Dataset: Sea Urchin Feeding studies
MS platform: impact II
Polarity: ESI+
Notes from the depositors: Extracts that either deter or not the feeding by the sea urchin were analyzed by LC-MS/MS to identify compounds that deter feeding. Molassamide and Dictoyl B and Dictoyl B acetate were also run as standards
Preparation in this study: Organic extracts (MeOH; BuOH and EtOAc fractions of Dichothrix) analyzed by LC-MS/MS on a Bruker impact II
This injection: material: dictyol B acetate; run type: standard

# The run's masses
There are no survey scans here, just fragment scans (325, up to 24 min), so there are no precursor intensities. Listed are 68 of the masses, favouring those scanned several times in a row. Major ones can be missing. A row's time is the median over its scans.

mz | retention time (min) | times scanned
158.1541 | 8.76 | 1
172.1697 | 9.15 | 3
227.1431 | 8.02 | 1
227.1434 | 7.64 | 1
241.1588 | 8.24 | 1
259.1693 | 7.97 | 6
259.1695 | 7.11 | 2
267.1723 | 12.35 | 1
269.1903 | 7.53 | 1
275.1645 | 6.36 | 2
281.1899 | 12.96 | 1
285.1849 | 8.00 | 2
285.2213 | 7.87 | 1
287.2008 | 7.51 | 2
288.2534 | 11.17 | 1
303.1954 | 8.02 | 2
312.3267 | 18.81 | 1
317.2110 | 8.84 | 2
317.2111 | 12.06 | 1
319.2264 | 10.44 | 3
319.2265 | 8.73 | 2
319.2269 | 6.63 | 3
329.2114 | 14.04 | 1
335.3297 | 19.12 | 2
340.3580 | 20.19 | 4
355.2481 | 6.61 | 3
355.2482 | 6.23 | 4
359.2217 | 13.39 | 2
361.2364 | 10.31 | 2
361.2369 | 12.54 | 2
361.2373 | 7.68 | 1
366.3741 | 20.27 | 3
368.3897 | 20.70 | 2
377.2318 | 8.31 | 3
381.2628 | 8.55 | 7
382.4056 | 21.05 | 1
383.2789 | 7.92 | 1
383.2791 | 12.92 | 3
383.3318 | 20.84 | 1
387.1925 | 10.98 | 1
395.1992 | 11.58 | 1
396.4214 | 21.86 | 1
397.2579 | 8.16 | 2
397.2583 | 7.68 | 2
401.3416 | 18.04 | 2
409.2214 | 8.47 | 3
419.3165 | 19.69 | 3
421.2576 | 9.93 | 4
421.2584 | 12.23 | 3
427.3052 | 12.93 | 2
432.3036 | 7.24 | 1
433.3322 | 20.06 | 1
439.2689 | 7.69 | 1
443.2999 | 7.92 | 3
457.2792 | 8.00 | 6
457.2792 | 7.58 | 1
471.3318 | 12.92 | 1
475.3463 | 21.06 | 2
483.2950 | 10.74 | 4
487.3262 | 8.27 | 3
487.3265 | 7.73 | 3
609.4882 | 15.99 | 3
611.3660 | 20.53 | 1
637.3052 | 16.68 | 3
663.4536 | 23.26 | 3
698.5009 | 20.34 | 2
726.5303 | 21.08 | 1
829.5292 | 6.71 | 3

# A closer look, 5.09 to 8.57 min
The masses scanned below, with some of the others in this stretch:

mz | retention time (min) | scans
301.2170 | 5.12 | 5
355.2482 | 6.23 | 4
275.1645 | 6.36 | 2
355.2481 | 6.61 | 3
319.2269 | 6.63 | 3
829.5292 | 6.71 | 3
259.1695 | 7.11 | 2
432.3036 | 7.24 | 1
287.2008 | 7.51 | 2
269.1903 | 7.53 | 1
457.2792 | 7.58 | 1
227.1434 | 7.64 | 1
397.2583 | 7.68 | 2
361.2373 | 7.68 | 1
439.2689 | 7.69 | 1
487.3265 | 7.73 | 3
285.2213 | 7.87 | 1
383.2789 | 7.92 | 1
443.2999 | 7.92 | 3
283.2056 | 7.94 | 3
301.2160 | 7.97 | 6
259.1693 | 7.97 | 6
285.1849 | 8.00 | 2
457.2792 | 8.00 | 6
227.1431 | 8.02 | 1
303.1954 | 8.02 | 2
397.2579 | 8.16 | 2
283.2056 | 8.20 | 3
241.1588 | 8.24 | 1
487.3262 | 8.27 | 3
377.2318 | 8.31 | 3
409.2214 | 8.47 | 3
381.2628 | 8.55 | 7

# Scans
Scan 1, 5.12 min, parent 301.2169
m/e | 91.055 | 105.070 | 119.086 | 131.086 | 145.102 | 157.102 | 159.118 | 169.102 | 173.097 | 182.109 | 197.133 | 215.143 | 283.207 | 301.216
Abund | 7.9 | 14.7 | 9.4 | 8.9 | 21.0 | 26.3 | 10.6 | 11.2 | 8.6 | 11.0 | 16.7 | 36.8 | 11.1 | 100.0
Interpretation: Ion formula C20H29O2+; adduct and structure open. (p = 1.00).
Peak formulas, by exact mass:
  91.055 = C7H7+
  105.070 = C8H9+
  182.109 = C14H14+•
  215.143 = C15H19O+
  283.207 = C20H27O+
  301.216 = C20H29O2+ (precursor)

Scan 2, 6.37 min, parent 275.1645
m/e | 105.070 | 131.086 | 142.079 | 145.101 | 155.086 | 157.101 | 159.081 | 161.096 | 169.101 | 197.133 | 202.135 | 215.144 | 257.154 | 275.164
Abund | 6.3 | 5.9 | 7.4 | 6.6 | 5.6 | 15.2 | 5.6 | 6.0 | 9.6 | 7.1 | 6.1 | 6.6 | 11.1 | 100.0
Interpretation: Ion formula probably C17H23O3+. (p = 0.59).
Peak formulas, by exact mass:
  105.070 = C8H9+
  159.081 = C11H11O+
  202.135 = C14H18O+•
  215.144 = C15H19O+
  257.154 = C17H21O2+
  275.164 = C17H23O3+ (precursor)

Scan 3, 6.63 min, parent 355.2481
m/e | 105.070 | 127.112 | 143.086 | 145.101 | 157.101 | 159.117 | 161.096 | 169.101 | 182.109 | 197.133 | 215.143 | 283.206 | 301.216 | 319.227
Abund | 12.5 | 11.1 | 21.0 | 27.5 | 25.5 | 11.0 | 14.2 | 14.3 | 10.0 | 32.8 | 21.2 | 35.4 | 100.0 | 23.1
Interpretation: C20H35O5+; most likely C20H34O5 as [M+H]+. No structure assigned. (p = 0.77).
Peak formulas, by exact mass:
  105.070 = C8H9+
  127.112 = C8H15O+
  159.117 = C12H15+
  182.109 = C14H14+•
  283.206 = C20H27O+
  301.216 = C20H29O2+
  319.227 = C20H31O3+

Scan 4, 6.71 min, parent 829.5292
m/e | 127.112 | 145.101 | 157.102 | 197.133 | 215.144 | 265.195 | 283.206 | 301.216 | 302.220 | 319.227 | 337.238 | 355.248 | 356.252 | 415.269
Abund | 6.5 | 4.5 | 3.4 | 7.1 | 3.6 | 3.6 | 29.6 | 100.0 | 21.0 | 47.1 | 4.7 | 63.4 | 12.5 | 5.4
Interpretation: Ion formula probably C44H77O14+. (p = 0.53).
Peak formulas, by exact mass:
  127.112 = C8H15O+
  283.206 = C20H27O+
  301.216 = C20H29O2+
  319.227 = C20H31O3+
  337.238 = C20H33O4+
  355.248 = C20H35O5+
  415.269 = C22H39O7+

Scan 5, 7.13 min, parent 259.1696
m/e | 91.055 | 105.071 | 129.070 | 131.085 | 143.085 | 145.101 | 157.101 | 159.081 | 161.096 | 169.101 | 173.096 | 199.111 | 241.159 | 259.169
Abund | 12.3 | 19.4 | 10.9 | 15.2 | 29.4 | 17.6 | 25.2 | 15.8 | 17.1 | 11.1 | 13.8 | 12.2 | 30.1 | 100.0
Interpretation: Ion formula C17H23O2+; adduct and structure open. (p = 1.00).
Peak formulas, by exact mass:
  91.055 = C7H7+
  105.071 = C8H9+
  129.070 = C10H9+
  159.081 = C11H11O+
  173.096 = C12H13O+
  199.111 = C14H15O+
  241.159 = C17H21O+
  259.169 = C17H23O2+ (precursor)

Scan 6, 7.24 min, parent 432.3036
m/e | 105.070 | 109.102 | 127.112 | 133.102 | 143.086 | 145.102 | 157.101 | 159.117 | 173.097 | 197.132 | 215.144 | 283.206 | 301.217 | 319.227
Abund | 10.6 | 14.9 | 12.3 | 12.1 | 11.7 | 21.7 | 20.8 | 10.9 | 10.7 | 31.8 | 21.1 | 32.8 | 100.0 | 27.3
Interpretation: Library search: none. No formula scored well. Small ions: 159.117 C12H15+, 127.112 C8H15O+, 109.102 C8H13+, 105.070 C8H9+.

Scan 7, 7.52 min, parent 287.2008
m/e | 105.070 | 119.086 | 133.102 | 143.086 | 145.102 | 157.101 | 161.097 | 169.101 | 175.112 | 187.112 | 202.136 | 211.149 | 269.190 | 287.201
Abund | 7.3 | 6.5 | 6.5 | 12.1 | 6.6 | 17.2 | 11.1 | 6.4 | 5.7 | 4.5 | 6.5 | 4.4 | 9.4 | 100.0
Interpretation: Ion formula C19H27O2+; adduct and structure open. (p = 1.00).
Peak formulas, by exact mass:
  105.070 = C8H9+
  119.086 = C9H11+
  133.102 = C10H13+
  175.112 = C12H15O+
  187.112 = C13H15O+
  202.136 = C14H18O+•
  211.149 = C16H19+
  269.190 = C19H25O+
  287.201 = C19H27O2+ (precursor)

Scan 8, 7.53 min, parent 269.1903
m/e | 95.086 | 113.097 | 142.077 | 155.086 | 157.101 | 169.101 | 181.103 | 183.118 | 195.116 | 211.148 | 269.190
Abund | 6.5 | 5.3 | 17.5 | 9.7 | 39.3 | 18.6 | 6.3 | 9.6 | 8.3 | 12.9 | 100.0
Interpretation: Ion formula probably C19H25O+. (p = 0.71).
Peak formulas, by exact mass:
  95.086 = C7H11+
  142.077 = C11H10+•
  211.148 = C16H19+
  269.190 = C19H25O+ (precursor)
Candidates for C19H24O [M+H]+, with the chance of each:
  CC12CCC3C(=CC=C4C=CCCC43C)C1CCC2=O, p=0.31
  Cc1ccc2c(c1)C1CCC3(C)C(=O)CCC3C1CC2, p=0.08
  not listed, p=0.61

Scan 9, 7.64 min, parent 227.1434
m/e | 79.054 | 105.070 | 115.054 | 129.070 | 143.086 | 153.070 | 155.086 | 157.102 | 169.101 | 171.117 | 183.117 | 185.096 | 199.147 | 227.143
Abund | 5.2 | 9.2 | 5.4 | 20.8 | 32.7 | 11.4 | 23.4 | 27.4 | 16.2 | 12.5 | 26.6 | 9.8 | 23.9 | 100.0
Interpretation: Ion formula C16H19O+; adduct and structure open. (p = 1.00).
Peak formulas, by exact mass:
  79.054 = C6H7+
  105.070 = C8H9+
  115.054 = C9H7+
  129.070 = C10H9+
  153.070 = C12H9+
  185.096 = C13H13O+
  199.147 = C15H19+
  227.143 = C16H19O+ (precursor)

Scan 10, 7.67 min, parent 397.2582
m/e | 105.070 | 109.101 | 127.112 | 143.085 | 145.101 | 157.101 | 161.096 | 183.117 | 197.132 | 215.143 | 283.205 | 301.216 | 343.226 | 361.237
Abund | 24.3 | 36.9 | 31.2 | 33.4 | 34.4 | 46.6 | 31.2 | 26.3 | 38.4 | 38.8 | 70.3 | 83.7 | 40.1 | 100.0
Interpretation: C22H37O6+; most likely C22H36O6 as [M+H]+. No structure assigned. (p = 0.75).
Peak formulas, by exact mass:
  105.070 = C8H9+
  109.101 = C8H13+
  127.112 = C8H15O+
  215.143 = C15H19O+
  283.205 = C20H27O+
  301.216 = C20H29O2+
  343.226 = C22H31O3+
  361.237 = C22H33O4+

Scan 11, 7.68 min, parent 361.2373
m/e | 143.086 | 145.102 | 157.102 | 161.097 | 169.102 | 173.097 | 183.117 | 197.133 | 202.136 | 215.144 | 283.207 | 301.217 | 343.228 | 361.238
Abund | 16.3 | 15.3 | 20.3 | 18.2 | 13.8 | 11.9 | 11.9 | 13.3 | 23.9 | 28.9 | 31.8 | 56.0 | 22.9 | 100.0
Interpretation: Elutes with scan 10, and the two masses fit one molecule, C22H36O6, as [M+H]+ there and [M+H-2H2O]+ here. The ion is then C22H33O4+.
Peak formulas, by exact mass:
  173.097 = C12H13O+
  202.136 = C14H18O+•
  215.144 = C15H19O+
  301.217 = C20H29O2+
  343.228 = C22H31O3+
  361.238 = C22H33O4+ (precursor)

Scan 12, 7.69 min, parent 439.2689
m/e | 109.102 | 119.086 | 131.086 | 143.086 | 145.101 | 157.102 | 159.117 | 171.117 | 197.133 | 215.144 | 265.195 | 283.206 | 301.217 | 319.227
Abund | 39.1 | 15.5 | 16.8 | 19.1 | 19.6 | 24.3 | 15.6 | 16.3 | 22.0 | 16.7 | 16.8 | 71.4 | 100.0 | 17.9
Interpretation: Ion formula probably C24H39O7+. (p = 0.76).
Peak formulas, by exact mass:
  109.102 = C8H13+
  119.086 = C9H11+
  159.117 = C12H15+
  301.217 = C20H29O2+
  319.227 = C20H31O3+
Candidates for C24H38O7 [M+H]+, with the chance of each:
  klymollin Q | cladieunicellin N, C=C1C(O)CC(C(C)C)C2C1C1CC(C)(O)C(OC(C)=O)CCC(C)(OC(C)=O)C2O1, p=0.05
  krempfielin M, C=C1C(OC(C)=O)CC(C(C)C)C2C1C1CC(C)(O)C(O)CCC(C)(OC(C)=O)C2O1, p=0.03
  klysimplexin E, C=C1CC2OC(C3C(C(C)C)C(O)CC(C)(OC(C)=O)C23)C(C)(OC(C)=O)CCC1O, p=0.03
  CC(=O)OC1(C)CCC2OC1C1C(C(C)C)CCC(C)(OC(C)=O)C1C(=O)CC2(C)O, p=0.03
  not listed, p=0.86

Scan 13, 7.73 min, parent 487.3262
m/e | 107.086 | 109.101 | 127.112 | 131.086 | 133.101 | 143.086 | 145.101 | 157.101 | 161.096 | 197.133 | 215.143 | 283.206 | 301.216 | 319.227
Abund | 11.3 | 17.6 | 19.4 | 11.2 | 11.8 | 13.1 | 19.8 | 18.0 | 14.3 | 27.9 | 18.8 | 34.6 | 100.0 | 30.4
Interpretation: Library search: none. No formula scored well. Small ions: 133.101 C10H13+, 127.112 C8H15O+, 109.101 C8H13+, 107.086 C8H11+.

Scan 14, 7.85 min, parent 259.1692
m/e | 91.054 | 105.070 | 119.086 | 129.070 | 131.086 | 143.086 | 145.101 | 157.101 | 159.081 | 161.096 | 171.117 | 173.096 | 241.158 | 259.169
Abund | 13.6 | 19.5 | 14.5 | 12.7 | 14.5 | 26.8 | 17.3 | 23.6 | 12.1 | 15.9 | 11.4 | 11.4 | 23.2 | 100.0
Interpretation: Ion formula C17H23O2+; adduct and structure open. (p = 1.00).
Peak formulas, by exact mass:
  91.054 = C7H7+
  105.070 = C8H9+
  119.086 = C9H11+
  129.070 = C10H9+
  159.081 = C11H11O+
  173.096 = C12H13O+
  241.158 = C17H21O+
  259.169 = C17H23O2+ (precursor)

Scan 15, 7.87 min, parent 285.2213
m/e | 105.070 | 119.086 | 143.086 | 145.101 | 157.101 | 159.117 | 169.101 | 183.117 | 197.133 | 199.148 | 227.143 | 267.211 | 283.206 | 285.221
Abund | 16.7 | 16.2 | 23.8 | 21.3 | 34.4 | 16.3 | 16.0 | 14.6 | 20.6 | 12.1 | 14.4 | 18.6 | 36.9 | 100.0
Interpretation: Ion formula C20H29O+; adduct and structure open. (p = 1.00).
Peak formulas, by exact mass:
  105.070 = C8H9+
  119.086 = C9H11+
  159.117 = C12H15+
  199.148 = C15H19+
  227.143 = C16H19O+
  267.211 = C20H27+
  285.221 = C20H29O+ (precursor)

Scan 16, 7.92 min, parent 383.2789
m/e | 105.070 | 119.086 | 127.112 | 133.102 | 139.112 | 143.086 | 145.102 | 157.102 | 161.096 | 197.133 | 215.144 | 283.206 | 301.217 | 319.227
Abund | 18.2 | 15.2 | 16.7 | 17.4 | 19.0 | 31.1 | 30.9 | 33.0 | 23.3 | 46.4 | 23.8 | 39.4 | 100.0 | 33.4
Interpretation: C22H39O5+; most likely C22H38O5 as [M+H]+. No structure assigned. (p = 0.82).
Peak formulas, by exact mass:
  105.070 = C8H9+
  119.086 = C9H11+
  127.112 = C8H15O+
  139.112 = C9H15O+
  283.206 = C20H27O+
  301.217 = C20H29O2+
  319.227 = C20H31O3+

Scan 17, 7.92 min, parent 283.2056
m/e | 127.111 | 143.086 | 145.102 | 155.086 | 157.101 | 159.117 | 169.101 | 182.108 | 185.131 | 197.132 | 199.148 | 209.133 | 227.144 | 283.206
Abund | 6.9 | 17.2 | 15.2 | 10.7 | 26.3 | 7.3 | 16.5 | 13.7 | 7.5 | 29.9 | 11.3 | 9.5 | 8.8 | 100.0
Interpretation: Ion formula C20H27O+; adduct and structure open. (p = 0.99). Class: Prenol lipids.
Peak formulas, by exact mass:
  127.111 = C8H15O+
  159.117 = C12H15+
  182.108 = C14H14+•
  199.148 = C15H19+
  209.133 = C16H17+
  227.144 = C16H19O+
  283.206 = C20H27O+ (precursor)

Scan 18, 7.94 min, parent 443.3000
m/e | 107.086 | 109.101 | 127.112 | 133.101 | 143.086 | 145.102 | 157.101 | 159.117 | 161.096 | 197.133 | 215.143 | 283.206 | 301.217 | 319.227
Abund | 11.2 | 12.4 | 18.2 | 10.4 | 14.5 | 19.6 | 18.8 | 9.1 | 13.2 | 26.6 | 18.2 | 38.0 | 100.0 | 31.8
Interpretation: Ion formula probably C24H43O7+. Some main peaks are unassigned, so the spectrum may be mixed.

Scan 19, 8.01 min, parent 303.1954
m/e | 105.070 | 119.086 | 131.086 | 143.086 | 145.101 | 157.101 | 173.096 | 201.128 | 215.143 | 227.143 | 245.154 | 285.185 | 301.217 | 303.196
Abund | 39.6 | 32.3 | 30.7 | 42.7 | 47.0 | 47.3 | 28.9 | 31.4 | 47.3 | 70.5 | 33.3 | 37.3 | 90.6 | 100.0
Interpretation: Ion formula C19H27O3+; adduct and structure open. (p = 1.00).
Peak formulas, by exact mass:
  105.070 = C8H9+
  119.086 = C9H11+
  173.096 = C12H13O+
  201.128 = C14H17O+
  215.143 = C15H19O+
  227.143 = C16H19O+
  245.154 = C16H21O2+
  285.185 = C19H25O2+
  303.196 = C19H27O3+ (precursor)

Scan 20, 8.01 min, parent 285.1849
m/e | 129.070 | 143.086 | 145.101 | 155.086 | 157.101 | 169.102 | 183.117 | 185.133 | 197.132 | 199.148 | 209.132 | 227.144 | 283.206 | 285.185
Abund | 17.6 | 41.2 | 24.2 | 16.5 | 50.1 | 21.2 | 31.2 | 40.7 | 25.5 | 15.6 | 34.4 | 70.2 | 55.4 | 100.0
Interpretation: Ion formula probably C19H25O2+. (p = 0.80).
Peak formulas, by exact mass:
  129.070 = C10H9+
  199.148 = C15H19+
  209.132 = C16H17+
  227.144 = C16H19O+
  285.185 = C19H25O2+ (precursor)

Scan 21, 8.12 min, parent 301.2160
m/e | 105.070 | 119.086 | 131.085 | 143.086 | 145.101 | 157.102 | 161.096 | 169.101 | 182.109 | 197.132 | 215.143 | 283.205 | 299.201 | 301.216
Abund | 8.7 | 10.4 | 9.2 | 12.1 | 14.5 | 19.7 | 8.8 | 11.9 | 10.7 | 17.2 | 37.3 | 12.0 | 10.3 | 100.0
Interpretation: Ion formula C20H29O2+; adduct and structure open. (p = 1.00).
Peak formulas, by exact mass:
  105.070 = C8H9+
  119.086 = C9H11+
  182.109 = C14H14+•
  215.143 = C15H19O+
  283.205 = C20H27O+
  301.216 = C20H29O2+ (precursor)

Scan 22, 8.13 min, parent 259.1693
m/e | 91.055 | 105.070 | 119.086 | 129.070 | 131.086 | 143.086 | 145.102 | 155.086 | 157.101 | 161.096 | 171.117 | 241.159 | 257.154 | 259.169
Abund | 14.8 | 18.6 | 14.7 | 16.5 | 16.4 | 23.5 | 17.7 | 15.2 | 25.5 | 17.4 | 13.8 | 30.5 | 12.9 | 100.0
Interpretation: Ion formula C17H23O2+; adduct and structure open. (p = 1.00).
Peak formulas, by exact mass:
  91.055 = C7H7+
  105.070 = C8H9+
  119.086 = C9H11+
  129.070 = C10H9+
  241.159 = C17H21O+
  259.169 = C17H23O2+ (precursor)

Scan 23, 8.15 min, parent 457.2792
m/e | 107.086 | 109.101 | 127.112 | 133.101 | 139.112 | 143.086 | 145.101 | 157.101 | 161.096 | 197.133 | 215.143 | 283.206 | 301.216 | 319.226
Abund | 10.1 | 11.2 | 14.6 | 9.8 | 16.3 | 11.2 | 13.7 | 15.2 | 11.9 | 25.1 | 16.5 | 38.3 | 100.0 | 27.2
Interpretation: C24H41O8+; most likely C24H40O8 as [M+H]+. No structure assigned. (p = 0.77).
Peak formulas, by exact mass:
  107.086 = C8H11+
  109.101 = C8H13+
  127.112 = C8H15O+
  133.101 = C10H13+
  139.112 = C9H15O+
  215.143 = C15H19O+
  319.226 = C20H31O3+

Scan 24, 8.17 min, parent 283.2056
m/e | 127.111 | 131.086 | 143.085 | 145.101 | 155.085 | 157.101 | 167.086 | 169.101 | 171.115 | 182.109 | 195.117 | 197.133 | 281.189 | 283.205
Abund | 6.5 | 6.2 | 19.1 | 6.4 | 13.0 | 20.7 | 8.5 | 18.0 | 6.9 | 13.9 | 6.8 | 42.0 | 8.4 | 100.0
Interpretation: Ion formula C20H27O+; adduct and structure open. (p = 0.99). Class: Prenol lipids.
Peak formulas, by exact mass:
  127.111 = C8H15O+
  182.109 = C14H14+•
  283.205 = C20H27O+ (precursor)

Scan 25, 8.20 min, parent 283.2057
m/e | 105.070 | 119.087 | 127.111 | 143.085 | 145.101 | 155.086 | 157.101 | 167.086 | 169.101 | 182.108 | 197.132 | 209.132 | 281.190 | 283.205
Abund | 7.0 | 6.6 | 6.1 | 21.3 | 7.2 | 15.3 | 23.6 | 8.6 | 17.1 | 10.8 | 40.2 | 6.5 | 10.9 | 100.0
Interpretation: Ion formula C20H27O+; adduct and structure open. (p = 0.99). Class: Prenol lipids.
Peak formulas, by exact mass:
  105.070 = C8H9+
  127.111 = C8H15O+
  167.086 = C13H11+
  182.108 = C14H14+•
  209.132 = C16H17+
  283.205 = C20H27O+ (precursor)

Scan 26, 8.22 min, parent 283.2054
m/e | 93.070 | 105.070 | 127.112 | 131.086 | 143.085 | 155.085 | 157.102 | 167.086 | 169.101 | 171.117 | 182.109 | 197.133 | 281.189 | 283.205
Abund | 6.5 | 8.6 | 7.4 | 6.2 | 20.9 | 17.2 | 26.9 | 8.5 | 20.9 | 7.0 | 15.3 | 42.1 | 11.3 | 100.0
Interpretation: Ion formula C20H27O+; adduct and structure open. (p = 0.99).
Peak formulas, by exact mass:
  93.070 = C7H9+
  105.070 = C8H9+
  127.112 = C8H15O+
  182.109 = C14H14+•
  283.205 = C20H27O+ (precursor)

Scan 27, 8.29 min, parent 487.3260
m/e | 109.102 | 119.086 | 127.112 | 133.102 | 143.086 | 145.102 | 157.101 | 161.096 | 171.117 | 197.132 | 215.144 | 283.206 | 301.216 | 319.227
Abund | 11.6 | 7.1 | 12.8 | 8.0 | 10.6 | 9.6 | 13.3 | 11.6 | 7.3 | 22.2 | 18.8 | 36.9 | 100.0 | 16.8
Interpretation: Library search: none. No formula scored well. Small ions: 133.102 C10H13+, 127.112 C8H15O+, 119.086 C9H11+, 109.102 C8H13+.

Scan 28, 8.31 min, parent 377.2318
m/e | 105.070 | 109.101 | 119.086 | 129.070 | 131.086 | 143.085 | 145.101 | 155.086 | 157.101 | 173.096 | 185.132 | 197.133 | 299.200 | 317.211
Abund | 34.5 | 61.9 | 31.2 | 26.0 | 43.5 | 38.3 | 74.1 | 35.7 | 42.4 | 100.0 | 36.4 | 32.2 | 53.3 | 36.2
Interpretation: Ion formula C22H33O5+; adduct and structure open. (p = 1.00).
Peak formulas, by exact mass:
  105.070 = C8H9+
  109.101 = C8H13+
  119.086 = C9H11+
  129.070 = C10H9+
  173.096 = C12H13O+
  299.200 = C20H27O2+
  317.211 = C20H29O3+

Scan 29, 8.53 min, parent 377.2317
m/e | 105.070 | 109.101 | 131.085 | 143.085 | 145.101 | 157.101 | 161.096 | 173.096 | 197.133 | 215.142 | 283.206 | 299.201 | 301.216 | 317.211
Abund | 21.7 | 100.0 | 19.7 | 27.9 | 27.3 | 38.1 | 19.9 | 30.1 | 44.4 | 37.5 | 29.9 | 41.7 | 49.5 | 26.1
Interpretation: Ion formula C22H33O5+; adduct and structure open. (p = 1.00).
Peak formulas, by exact mass:
  105.070 = C8H9+
  109.101 = C8H13+
  173.096 = C12H13O+
  215.142 = C15H19O+
  283.206 = C20H27O+
  299.201 = C20H27O2+
  301.216 = C20H29O2+
  317.211 = C20H29O3+

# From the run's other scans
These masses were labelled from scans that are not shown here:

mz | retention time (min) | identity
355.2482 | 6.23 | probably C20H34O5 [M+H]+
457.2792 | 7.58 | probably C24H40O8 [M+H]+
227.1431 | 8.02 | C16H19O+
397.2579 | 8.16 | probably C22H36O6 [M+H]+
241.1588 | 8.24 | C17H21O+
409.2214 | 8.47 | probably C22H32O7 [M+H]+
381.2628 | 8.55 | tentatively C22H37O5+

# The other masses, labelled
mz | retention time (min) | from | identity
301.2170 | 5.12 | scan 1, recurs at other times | C20H29O2+ (perhaps background, or a peak's tail)
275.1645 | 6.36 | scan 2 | tentatively C17H23O3+
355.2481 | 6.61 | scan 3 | probably C20H34O5 [M+H]+
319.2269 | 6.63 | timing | probably [M+H-2H2O]+ of the molecule that gives 355.2481 (C20H34O5)
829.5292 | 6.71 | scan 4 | tentatively C44H77O14+
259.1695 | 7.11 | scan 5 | C17H23O2+
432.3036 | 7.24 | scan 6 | unknown
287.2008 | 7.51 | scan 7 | C19H27O2+
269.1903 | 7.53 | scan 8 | tentatively C19H25O+
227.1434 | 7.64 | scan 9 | C16H19O+
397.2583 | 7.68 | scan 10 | probably C22H36O6 [M+H]+
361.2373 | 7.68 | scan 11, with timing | probably [M+H-2H2O]+ of the molecule that gives 397.2583 (C22H36O6)
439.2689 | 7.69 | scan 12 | tentatively C24H39O7+
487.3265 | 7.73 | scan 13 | unknown
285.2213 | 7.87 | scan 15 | C20H29O+
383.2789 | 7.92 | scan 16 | probably C22H38O5 [M+H]+
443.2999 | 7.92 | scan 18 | tentatively C24H43O7+ (the spectrum may be mixed)
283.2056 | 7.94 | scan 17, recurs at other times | C20H27O+ (perhaps background, or a peak's tail)
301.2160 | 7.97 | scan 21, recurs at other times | C20H29O2+ (perhaps background, or a peak's tail)
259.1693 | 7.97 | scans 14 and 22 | C17H23O2+
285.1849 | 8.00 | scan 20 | tentatively C19H25O2+
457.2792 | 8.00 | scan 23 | probably C24H40O8 [M+H]+
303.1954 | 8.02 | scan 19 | C19H27O3+
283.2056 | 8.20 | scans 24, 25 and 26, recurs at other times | C20H27O+ (perhaps background, or a peak's tail)
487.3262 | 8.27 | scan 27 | unknown
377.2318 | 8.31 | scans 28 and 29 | C22H33O5+

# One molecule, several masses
- At 6.61 min, 2 masses probably come from one molecule, C20H34O5: 355.2481 [M+H]+ and 319.2269 [M+H-2H2O]+.
- At 7.68 min, 2 masses probably come from one molecule, C22H36O6: 397.2583 [M+H]+ and 361.2373 [M+H-2H2O]+.